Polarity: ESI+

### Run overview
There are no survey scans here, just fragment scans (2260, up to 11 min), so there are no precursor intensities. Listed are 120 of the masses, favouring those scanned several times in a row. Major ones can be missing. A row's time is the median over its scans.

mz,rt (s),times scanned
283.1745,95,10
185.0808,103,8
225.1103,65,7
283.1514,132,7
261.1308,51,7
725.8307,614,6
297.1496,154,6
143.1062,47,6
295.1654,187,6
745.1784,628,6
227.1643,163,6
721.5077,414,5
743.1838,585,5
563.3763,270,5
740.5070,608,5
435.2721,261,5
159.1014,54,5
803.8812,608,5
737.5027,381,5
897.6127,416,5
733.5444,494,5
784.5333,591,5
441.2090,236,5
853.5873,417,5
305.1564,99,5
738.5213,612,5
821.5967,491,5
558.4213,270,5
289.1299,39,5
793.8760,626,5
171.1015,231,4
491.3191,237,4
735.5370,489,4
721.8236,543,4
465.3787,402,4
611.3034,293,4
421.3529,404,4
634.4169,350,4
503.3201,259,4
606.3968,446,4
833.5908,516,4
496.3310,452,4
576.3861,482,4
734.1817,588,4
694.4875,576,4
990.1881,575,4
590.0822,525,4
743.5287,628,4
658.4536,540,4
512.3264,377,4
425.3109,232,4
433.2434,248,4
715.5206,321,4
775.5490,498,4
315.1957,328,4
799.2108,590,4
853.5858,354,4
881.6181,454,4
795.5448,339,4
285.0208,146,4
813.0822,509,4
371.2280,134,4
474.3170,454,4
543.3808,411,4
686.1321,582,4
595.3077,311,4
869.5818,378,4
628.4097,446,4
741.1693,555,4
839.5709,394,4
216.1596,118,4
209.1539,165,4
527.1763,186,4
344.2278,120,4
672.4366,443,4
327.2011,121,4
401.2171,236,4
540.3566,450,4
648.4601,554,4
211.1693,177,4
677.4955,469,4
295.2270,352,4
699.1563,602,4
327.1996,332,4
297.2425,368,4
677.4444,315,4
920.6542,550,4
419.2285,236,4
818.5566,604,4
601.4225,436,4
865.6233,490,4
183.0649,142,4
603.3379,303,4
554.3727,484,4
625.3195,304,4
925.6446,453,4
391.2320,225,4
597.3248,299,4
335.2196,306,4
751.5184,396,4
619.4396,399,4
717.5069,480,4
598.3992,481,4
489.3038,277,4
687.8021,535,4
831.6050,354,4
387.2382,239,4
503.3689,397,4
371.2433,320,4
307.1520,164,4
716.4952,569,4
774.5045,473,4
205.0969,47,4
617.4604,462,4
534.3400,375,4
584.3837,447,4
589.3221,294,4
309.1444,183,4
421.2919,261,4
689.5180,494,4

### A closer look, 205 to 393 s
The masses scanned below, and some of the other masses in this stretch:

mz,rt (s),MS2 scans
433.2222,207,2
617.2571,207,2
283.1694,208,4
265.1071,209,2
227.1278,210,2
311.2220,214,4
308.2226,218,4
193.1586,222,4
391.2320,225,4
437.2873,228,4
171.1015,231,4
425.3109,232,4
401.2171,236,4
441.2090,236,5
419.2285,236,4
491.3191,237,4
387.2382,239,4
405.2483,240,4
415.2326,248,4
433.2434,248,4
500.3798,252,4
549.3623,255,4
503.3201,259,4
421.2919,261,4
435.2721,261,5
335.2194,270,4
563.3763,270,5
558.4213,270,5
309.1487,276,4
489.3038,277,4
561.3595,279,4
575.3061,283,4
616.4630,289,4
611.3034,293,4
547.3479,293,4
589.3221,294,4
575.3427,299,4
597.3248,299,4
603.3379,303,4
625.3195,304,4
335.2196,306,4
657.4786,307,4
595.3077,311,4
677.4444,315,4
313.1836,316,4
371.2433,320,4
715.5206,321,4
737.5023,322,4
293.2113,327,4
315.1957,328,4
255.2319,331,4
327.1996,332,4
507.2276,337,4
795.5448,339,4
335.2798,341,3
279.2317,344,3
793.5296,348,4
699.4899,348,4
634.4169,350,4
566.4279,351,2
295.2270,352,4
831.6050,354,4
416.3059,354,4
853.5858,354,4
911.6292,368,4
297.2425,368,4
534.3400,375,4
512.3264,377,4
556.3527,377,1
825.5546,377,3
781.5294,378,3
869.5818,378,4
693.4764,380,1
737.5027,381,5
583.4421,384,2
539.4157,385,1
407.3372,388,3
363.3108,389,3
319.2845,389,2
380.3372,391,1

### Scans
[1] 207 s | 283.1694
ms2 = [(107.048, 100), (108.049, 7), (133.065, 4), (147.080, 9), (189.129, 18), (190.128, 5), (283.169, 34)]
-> Ion formula C19H23O2+; adduct and structure open. A better scan would help confirm this. Estimated probability 0.92.
Fragment ions:
  107.048 = C7H7O+
  133.065 = C9H9O+
  147.080 = C10H11O+
  283.169 = C19H23O2+ (precursor)

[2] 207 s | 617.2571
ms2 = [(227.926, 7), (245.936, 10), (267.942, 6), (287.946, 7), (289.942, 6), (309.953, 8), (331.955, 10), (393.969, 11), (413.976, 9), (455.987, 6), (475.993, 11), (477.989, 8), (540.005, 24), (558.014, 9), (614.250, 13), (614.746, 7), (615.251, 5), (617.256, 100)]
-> Tentative composition C30H42NaO12+. A better scan would help confirm this.

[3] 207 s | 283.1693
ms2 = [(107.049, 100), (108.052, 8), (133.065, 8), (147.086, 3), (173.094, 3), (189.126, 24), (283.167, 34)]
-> Tentative composition C19H23O2+. A better scan would help confirm this. Estimated probability 0.89.
Fragment ions:
  107.049 = C7H7O+
  133.065 = C9H9O+
  283.167 = C19H23O2+ (precursor)
Possible structures (probability):
  4-[1-(4-hydroxyphenyl)-3-methylcyclohexyl]phenol, CC1CCCC(c2ccc(O)cc2)(c2ccc(O)cc2)C1 as [M+H]+, p=0.04
  Centrolobol, Oc1ccc(CCCCC(O)CCc2ccc(O)cc2)cc1 as [M+H-H2O]+, p=0.03
  4-[1-(4-hydroxyphenyl)-4-methylcyclohexyl]phenol, CC1CCC(c2ccc(O)cc2)(c2ccc(O)cc2)CC1 as [M+H]+, p=0.03
  something else, p=0.90

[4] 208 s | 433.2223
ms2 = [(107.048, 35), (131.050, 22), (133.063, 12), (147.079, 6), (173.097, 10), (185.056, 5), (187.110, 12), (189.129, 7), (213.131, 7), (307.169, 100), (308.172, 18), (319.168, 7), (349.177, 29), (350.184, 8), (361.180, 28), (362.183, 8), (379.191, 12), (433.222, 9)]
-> Ion C24H33O7+, likely [M+H]+ of C24H32O7; structure open. A better scan would help confirm this. Estimated probability 0.77.
Fragment ions:
  107.048 = C7H7O+
  131.050 = C9H7O+
  307.169 = C21H23O2+
  319.168 = C22H23O2+
  361.180 = C24H25O3+
  379.191 = C24H27O4+ (loss of 3 H2O)
  433.222 = C24H33O7+ (precursor)

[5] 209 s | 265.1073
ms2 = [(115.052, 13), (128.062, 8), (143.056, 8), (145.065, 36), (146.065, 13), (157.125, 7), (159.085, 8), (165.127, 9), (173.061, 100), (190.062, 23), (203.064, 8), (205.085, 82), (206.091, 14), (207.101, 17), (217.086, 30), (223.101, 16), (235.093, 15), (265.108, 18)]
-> Ion formula C14H17O5+; adduct and structure open. A better scan would help confirm this.

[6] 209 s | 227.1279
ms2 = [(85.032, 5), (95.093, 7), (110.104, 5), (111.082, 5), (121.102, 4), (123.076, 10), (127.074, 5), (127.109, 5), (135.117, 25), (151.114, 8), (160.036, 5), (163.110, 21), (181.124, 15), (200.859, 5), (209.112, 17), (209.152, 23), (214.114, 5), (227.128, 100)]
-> Ion formula C12H19O4+; adduct and structure open.

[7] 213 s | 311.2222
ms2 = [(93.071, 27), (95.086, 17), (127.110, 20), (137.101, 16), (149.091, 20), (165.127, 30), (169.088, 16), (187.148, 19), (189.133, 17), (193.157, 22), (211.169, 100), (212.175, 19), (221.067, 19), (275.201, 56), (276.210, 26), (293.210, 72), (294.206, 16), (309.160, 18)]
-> Ion C18H31O4+, likely [M+H]+ of C18H30O4; structure open.

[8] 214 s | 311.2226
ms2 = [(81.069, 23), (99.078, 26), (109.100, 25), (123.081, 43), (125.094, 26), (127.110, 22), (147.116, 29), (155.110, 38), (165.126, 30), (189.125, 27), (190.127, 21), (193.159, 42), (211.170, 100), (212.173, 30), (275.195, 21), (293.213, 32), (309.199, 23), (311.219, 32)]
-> Ion formula C18H31O4+; adduct and structure open. A better scan would help confirm this. Some main peaks are unassigned, so the spectrum may be mixed.

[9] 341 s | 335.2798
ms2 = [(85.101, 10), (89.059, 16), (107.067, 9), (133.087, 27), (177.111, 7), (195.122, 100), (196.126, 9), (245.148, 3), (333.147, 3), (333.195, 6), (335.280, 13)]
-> Ion C18H39O5+, likely [M+H]+ of C18H38O5; structure open. A better scan would help confirm this. Estimated probability 0.74.
Fragment ions:
  85.101 = C6H13+
  195.122 = C8H19O5+
  335.280 = C18H39O5+ (precursor)
Possible structures for C18H38O5 [M+H]+ (probability):
  2-[2-[2-(2-decoxyethoxy)ethoxy]ethoxy]ethanol, CCCCCCCCCCOCCOCCOCCOCCO, p=0.22
  2-[2-[2-[2-(3-methylnonoxy)ethoxy]ethoxy]ethoxy]ethanol, CCCCCCC(C)CCOCCOCCOCCOCCO, p=0.04
  2-[2-[2-(2-decan-4-yloxyethoxy)ethoxy]ethoxy]ethanol, CCCCCCC(CCC)OCCOCCOCCOCCO, p=0.04
  2-[2-[2-[2-(2-methylnonoxy)ethoxy]ethoxy]ethoxy]ethanol, CCCCCCCC(C)COCCOCCOCCOCCO, p=0.03
  something else, p=0.67

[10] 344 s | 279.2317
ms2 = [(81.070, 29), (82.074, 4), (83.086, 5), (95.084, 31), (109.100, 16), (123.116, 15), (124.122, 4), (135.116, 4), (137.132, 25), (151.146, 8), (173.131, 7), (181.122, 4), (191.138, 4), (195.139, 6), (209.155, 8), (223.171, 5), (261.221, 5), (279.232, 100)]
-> Ion formula C18H31O2+; adduct and structure open. A better scan would help confirm this. Estimated probability 0.98.
Fragment ions:
  81.070 = C6H9+
  83.086 = C6H11+
  109.100 = C8H13+
  123.116 = C9H15+
  137.132 = C10H17+
  181.122 = C11H17O2+ (loss of C7H14)
  261.221 = C18H29O+ (loss of H2O)
  279.232 = C18H31O2+ (precursor)

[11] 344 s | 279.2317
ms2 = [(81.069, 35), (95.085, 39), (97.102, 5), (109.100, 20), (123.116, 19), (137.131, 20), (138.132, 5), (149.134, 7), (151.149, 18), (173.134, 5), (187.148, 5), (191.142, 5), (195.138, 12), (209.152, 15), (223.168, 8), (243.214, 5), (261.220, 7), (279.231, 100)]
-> Ion formula C18H31O2+; adduct and structure open. A better scan would help confirm this. Estimated probability 0.98.
Fragment ions:
  81.069 = C6H9+
  95.085 = C7H11+
  97.102 = C7H13+
  109.100 = C8H13+
  123.116 = C9H15+
  151.149 = C11H19+
  195.138 = C12H19O2+ (loss of C6H12)
  223.168 = C14H23O2+ (loss of C4H8)
  261.220 = C18H29O+ (loss of H2O)
  279.231 = C18H31O2+ (precursor)

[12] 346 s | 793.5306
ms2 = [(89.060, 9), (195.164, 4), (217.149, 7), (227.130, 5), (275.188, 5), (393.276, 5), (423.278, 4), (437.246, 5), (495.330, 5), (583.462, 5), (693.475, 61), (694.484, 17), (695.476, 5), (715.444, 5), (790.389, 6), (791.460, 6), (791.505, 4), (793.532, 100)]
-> Fragments with one fitting formula: 89.060 C4H9O2+.

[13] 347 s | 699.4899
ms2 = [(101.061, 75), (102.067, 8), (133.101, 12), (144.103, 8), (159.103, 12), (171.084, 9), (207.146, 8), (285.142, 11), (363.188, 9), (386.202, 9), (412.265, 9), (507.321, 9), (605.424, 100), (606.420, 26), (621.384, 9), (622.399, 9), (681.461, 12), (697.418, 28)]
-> Tentative composition C35H71O13+. A better scan would help confirm this.

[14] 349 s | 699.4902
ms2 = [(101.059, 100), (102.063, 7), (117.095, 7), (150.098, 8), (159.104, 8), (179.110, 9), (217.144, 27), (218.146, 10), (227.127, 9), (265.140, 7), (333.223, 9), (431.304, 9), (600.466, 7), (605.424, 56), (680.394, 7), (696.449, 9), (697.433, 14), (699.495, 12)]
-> Tentative composition C35H71O13+. A better scan would help confirm this. Estimated probability 0.81.
Fragment ions:
  101.059 = C5H9O2+
  217.144 = C11H21O4+
  227.127 = C12H19O4+
  605.424 = C32H61O10+
  699.495 = C35H71O13+ (precursor)

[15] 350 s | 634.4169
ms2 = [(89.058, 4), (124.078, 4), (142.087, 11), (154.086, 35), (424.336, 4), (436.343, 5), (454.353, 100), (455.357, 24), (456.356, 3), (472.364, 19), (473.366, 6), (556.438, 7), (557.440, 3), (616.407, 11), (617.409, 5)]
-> Neutral losses: H2O to 616.407, C6H10O5 to 472.364, C6H12O6 to 454.353. Fragments with one fitting formula: 154.086 C8H12NO2+.

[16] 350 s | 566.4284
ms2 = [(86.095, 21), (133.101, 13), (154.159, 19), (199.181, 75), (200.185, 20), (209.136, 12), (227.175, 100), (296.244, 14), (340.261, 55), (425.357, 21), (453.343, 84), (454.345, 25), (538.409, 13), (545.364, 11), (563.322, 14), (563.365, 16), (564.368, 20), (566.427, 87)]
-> Tentative composition C30H56N5O5+. Estimated probability 0.84.
Fragment ions:
  133.101 = C10H13+
  154.159 = C10H20N+
  227.175 = C12H23N2O2+
  296.244 = C15H30N5O+
  453.343 = C24H45N4O4+
  538.409 = C29H54N4O5+•
  566.427 = C30H56N5O5+ (precursor)
Possible structures for C30H55N5O5 [M+H]+ (probability):
  Viscumamide, CCC(C)C1NC(=O)C(CC(C)C)NC(=O)C(C(C)CC)NC(=O)C(CC(C)C)NC(=O)C(CC(C)C)NC1=O, p=0.18
  CC(C)CC1NC(=O)C(CC(C)C)NC(=O)C(CC(C)C)NC(=O)C(CC(C)C)NC(=O)C(CC(C)C)NC1=O, p=0.17
  Cyclo-(L-Ile-Leu-Leu-Leu-Leu), CCC(C)C1NC(=O)C(CC(C)C)NC(=O)C(CC(C)C)NC(=O)C(CC(C)C)NC(=O)C(CC(C)C)NC1=O, p=0.11
  Clavatustide C, CCC(C)C1NC(=O)C(CC(C)C)NC(=O)C(CC(C)C)NC(=O)C(CC(C)C)NC(=O)C(C(C)CC)NC1=O, p=0.09
  something else, p=0.45

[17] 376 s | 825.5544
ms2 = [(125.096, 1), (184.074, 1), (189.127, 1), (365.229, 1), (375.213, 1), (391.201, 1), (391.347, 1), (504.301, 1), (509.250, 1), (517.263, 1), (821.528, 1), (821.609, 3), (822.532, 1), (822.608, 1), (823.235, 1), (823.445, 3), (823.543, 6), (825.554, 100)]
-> Tentative composition C40H82NaO15+. Another ion of the same compound would help confirm this.

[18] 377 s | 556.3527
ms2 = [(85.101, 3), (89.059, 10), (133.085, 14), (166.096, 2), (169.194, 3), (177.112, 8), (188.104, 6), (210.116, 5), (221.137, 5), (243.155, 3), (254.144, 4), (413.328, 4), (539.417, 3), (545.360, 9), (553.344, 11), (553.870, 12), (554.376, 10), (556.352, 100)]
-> Fragments with one fitting formula: 89.059 C4H9O2+, 85.101 C6H13+. Possible markers: 89.059 (polyethylene glycol unit).

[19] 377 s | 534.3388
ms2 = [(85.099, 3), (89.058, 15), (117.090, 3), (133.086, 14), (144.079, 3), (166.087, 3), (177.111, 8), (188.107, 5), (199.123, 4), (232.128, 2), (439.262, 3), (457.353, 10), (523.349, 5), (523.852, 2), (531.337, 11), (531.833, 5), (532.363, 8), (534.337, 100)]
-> Fragments with one fitting formula: 133.086 C6H13O3+. Possible markers: 133.086 (polyethylene glycol unit).

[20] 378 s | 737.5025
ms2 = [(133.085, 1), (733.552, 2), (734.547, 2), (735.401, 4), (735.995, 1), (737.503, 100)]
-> Tentative composition C36H74NaO13+. A better scan would help confirm this.

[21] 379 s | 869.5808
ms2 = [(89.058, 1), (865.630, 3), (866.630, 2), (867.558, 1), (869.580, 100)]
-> Tentative composition C42H86NaO16+. Another ion of the same compound would help confirm this.

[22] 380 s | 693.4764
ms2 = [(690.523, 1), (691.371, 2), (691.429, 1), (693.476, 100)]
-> Ion formula C34H70NaO12+; adduct and structure open. Another ion of the same compound would help confirm this.

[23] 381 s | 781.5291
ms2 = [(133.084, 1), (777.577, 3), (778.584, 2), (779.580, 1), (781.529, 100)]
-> Tentative composition C38H78NaO14+. Another ion of the same compound would help confirm this.

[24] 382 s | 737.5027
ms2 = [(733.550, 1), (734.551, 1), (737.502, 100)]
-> Tentative composition C36H74NaO13+. A better scan would help confirm this.

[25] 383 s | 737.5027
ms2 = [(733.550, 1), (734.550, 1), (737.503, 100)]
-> Tentative composition C36H74NaO13+. A better scan would help confirm this.

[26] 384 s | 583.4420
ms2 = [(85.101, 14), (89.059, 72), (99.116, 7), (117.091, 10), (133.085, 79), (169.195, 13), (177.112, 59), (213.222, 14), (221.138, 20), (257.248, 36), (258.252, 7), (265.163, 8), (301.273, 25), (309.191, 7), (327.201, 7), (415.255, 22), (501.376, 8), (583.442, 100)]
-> [M+H]+ of C30H62O10; a weak lead is Polidocanol, CCCCCCCCCCCCOCCOCCOCCOCCOCCOCCOCCOCCOCCO or something close to it. Estimated probability 0.58. Class: Organooxygen compounds.
Fragment ions:
  85.101 = C6H13+
  89.059 = C4H9O2+
  99.116 = C7H15+
  117.091 = C6H13O2+
  133.085 = C6H13O3+
  169.195 = C12H25+
  177.112 = C8H17O4+
  213.222 = C14H29O+
  221.138 = C10H21O5+
  257.248 = C16H33O2+
  301.273 = C18H37O3+
  309.191 = C14H29O7+
  327.201 = C14H31O8+
  415.255 = C18H39O10+
  501.376 = C28H53O7+
  583.442 = C30H63O10+ (precursor)

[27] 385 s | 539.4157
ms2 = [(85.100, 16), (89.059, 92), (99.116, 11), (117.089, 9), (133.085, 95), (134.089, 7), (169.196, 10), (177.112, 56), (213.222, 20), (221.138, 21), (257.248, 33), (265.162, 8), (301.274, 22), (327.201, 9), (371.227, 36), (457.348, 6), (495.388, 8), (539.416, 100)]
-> [M+H]+ of C28H58O9; a weak lead is Octaethylene glycol monododecyl ether, CCCCCCCCCCCCOCCOCCOCCOCCOCCOCCOCCOCCO or something close to it. Estimated probability 0.51. Class: Organooxygen compounds.
Fragment ions:
  89.059 = C4H9O2+
  99.116 = C7H15+
  133.085 = C6H13O3+
  177.112 = C8H17O4+
  213.222 = C14H29O+
  221.138 = C10H21O5+
  257.248 = C16H33O2+
  301.274 = C18H37O3+
  327.201 = C14H31O8+
  371.227 = C16H35O9+
  495.388 = C26H55O8+ (loss of C2H4O)
  539.416 = C28H59O9+ (precursor)

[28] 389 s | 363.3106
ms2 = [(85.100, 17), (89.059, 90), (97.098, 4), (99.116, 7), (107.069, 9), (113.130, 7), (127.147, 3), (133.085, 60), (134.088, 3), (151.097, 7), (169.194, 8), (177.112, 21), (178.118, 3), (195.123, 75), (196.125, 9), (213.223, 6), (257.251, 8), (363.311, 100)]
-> [M+H]+ of C20H42O5; a weak lead is 3,6,9,12-Tetraoxatetracosan-1-ol, CCCCCCCCCCCCOCCOCCOCCOCCO or something close to it. A better scan would help confirm this. Estimated probability 0.54.
Fragment ions:
  85.100 = C6H13+
  99.116 = C7H15+
  151.097 = C6H15O4+
  169.194 = C12H25+
  363.311 = C20H43O5+ (precursor)
Possible structures for C20H42O5 [M+H]+ (probability):
  3,6,9,12-Tetraoxatetracosan-1-ol, CCCCCCCCCCCCOCCOCCOCCOCCO, p=0.34
  2-[2-[2-[2-(2-methylundecoxy)ethoxy]ethoxy]ethoxy]ethanol, CCCCCCCCCC(C)COCCOCCOCCOCCO, p=0.03
  something else, p=0.63

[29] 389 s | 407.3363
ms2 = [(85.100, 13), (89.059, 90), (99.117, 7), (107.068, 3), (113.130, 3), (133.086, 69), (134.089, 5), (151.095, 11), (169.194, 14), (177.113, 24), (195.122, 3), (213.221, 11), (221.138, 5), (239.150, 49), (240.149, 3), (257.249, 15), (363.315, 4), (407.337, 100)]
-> [M+H]+ of C22H46O6; probably Laureth-5, CCCCCCCCCCCCOCCOCCOCCOCCOCCO or a near isomer. Estimated probability 0.71.
Fragment ions:
  85.100 = C6H13+
  99.117 = C7H15+
  151.095 = C6H15O4+
  169.194 = C12H25+
  213.221 = C14H29O+
  407.337 = C22H47O6+ (precursor)

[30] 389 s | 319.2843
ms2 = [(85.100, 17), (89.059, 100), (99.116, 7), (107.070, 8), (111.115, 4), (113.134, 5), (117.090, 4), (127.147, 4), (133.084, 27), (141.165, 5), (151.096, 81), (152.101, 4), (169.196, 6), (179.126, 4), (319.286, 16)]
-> Ion C18H39O4+, likely [M+H]+ of C18H38O4; structure open. A better scan would help confirm this. Estimated probability 0.78.
Fragment ions:
  99.116 = C7H15+
  107.070 = C4H11O3+
  151.096 = C6H15O4+
  169.196 = C12H25+
  319.286 = C18H39O4+ (precursor)

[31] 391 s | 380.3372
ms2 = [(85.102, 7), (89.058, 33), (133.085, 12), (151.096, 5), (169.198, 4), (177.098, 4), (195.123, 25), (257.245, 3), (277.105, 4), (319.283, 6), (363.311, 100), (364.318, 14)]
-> Elutes with scan 28, and the two masses fit one molecule, C20H42O5, as [M+H]+ there and [M+NH4]+ here. [M+NH4]+ of C20H42O5; a weak lead is 3,6,9,12-Tetraoxatetracosan-1-ol, CCCCCCCCCCCCOCCOCCOCCOCCO or something close to it. Estimated probability 0.58. Class: Organooxygen compounds. A better scan would help confirm this.
Fragment ions:
  151.096 = C6H15O4+
  195.123 = C8H19O5+
  319.283 = C18H39O4+ (loss of C2H7NO)
  363.311 = C20H43O5+ (loss of NH3)

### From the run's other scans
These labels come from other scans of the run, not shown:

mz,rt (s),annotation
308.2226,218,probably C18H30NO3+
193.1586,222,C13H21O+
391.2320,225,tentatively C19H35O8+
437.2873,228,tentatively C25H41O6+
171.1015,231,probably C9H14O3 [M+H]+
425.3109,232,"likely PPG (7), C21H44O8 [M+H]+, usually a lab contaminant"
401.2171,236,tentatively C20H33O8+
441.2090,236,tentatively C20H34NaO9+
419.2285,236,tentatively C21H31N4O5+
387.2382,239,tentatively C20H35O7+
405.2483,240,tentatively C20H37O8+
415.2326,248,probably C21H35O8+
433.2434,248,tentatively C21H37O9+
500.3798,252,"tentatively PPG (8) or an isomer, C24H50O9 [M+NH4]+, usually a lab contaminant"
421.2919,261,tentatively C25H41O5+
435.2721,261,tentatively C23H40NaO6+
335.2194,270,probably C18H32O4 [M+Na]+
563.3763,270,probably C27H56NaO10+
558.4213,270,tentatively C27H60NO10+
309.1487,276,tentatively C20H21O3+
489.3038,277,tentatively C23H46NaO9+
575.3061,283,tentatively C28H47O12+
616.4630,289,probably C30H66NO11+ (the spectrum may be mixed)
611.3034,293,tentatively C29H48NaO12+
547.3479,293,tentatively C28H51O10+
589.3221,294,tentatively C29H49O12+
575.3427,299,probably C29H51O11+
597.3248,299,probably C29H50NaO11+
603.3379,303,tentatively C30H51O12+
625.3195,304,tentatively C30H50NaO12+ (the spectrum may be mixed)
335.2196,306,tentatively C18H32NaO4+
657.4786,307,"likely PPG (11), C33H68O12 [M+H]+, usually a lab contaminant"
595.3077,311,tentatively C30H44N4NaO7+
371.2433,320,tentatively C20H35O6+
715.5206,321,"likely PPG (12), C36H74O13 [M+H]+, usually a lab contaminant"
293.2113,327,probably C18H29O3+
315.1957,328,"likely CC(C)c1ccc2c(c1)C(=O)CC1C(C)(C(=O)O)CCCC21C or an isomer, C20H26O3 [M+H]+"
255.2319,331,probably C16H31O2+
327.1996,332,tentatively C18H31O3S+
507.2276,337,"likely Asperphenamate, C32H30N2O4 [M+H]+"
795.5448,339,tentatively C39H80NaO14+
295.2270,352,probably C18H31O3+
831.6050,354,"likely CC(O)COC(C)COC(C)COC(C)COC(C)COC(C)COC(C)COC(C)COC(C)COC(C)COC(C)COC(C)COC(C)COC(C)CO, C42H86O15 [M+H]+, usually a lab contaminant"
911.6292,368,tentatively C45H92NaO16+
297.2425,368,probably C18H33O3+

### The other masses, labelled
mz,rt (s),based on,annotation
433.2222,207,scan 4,probably C24H32O7 [M+H]+
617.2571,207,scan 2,tentatively C30H42NaO12+
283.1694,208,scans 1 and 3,probably C19H23O2+
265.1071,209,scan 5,probably C14H17O5+
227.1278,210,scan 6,probably C12H19O4+
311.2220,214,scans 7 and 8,probably C18H30O4 [M+H]+
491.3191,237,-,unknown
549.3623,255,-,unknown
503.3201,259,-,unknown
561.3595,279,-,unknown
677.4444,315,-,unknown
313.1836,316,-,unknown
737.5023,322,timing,"probably [M+Na]+ of the molecule that gives 715.5206 (likely PPG (12)), usually a lab contaminant"
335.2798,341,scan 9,probably C18H38O5 [M+H]+
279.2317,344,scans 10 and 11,probably C18H31O2+
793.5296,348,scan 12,unknown
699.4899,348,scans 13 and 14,tentatively C35H71O13+
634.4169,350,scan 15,unknown
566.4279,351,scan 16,tentatively C30H56N5O5+
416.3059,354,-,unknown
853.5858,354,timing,"probably [M+Na]+ of the molecule that gives 831.6050 (C42H86O15), usually a lab contaminant"
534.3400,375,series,"probably a PEG-type polymer or detergent, one of a series 44.026 Da apart in neutral mass"
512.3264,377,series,"probably a PEG-type polymer or detergent, one of a series 44.026 Da apart in neutral mass"
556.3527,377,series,"probably a PEG-type polymer or detergent, one of a series 44.026 Da apart in neutral mass"
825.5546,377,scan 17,"tentatively C40H82NaO15+, in a PEG-type series, so probably a contaminant"
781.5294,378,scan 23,"tentatively C38H78NaO14+, in a PEG-type series, so probably a contaminant"
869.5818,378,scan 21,"tentatively C42H86NaO16+, in a PEG-type series, so probably a contaminant"
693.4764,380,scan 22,"probably C34H70NaO12+, in a PEG-type series, so probably a contaminant"
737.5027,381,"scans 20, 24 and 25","tentatively C36H74NaO13+, in a PEG-type series, so probably a contaminant"
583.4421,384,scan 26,"tentatively Polidocanol or an isomer, C30H62O10 [M+H]+, usually a lab contaminant"
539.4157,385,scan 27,"tentatively Octaethylene glycol monododecyl ether or an isomer, C28H58O9 [M+H]+, usually a lab contaminant"
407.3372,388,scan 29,"likely Laureth-5 or an isomer, C22H46O6 [M+H]+, usually a lab contaminant"
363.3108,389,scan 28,"tentatively 3,6,9,12-Tetraoxatetracosan-1-ol or an isomer, C20H42O5 [M+H]+, usually a lab contaminant"
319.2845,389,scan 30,"probably C18H38O4 [M+H]+, in a PEG-type series, so probably a contaminant"
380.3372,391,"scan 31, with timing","probably [M+NH4]+ of the molecule that gives 363.3108 (tentatively 3,6,9,12-Tetraoxatetracosan-1-ol or an isomer), usually a lab contaminant"

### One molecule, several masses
- At 321 s, 2 masses probably come from one molecule, likely PPG (12) (C36H74O13), usually a lab contaminant: 715.5206 [M+H]+ and 737.5023 [M+Na]+.
- At 354 s, 2 masses probably come from one molecule, likely CC(O)COC(C)COC(C)COC(C)COC(C)COC(C)COC(C)COC(C)COC(C)COC(C)COC(C)COC(C)COC(C)COC(C)CO (C42H86O15), usually a lab contaminant: 831.6050 [M+H]+ and 853.5858 [M+Na]+.
- At 389 s, 2 masses probably come from one molecule, tentatively 3,6,9,12-Tetraoxatetracosan-1-ol or an isomer (C20H42O5), usually a lab contaminant: 363.3108 [M+H]+ and 380.3372 [M+NH4]+.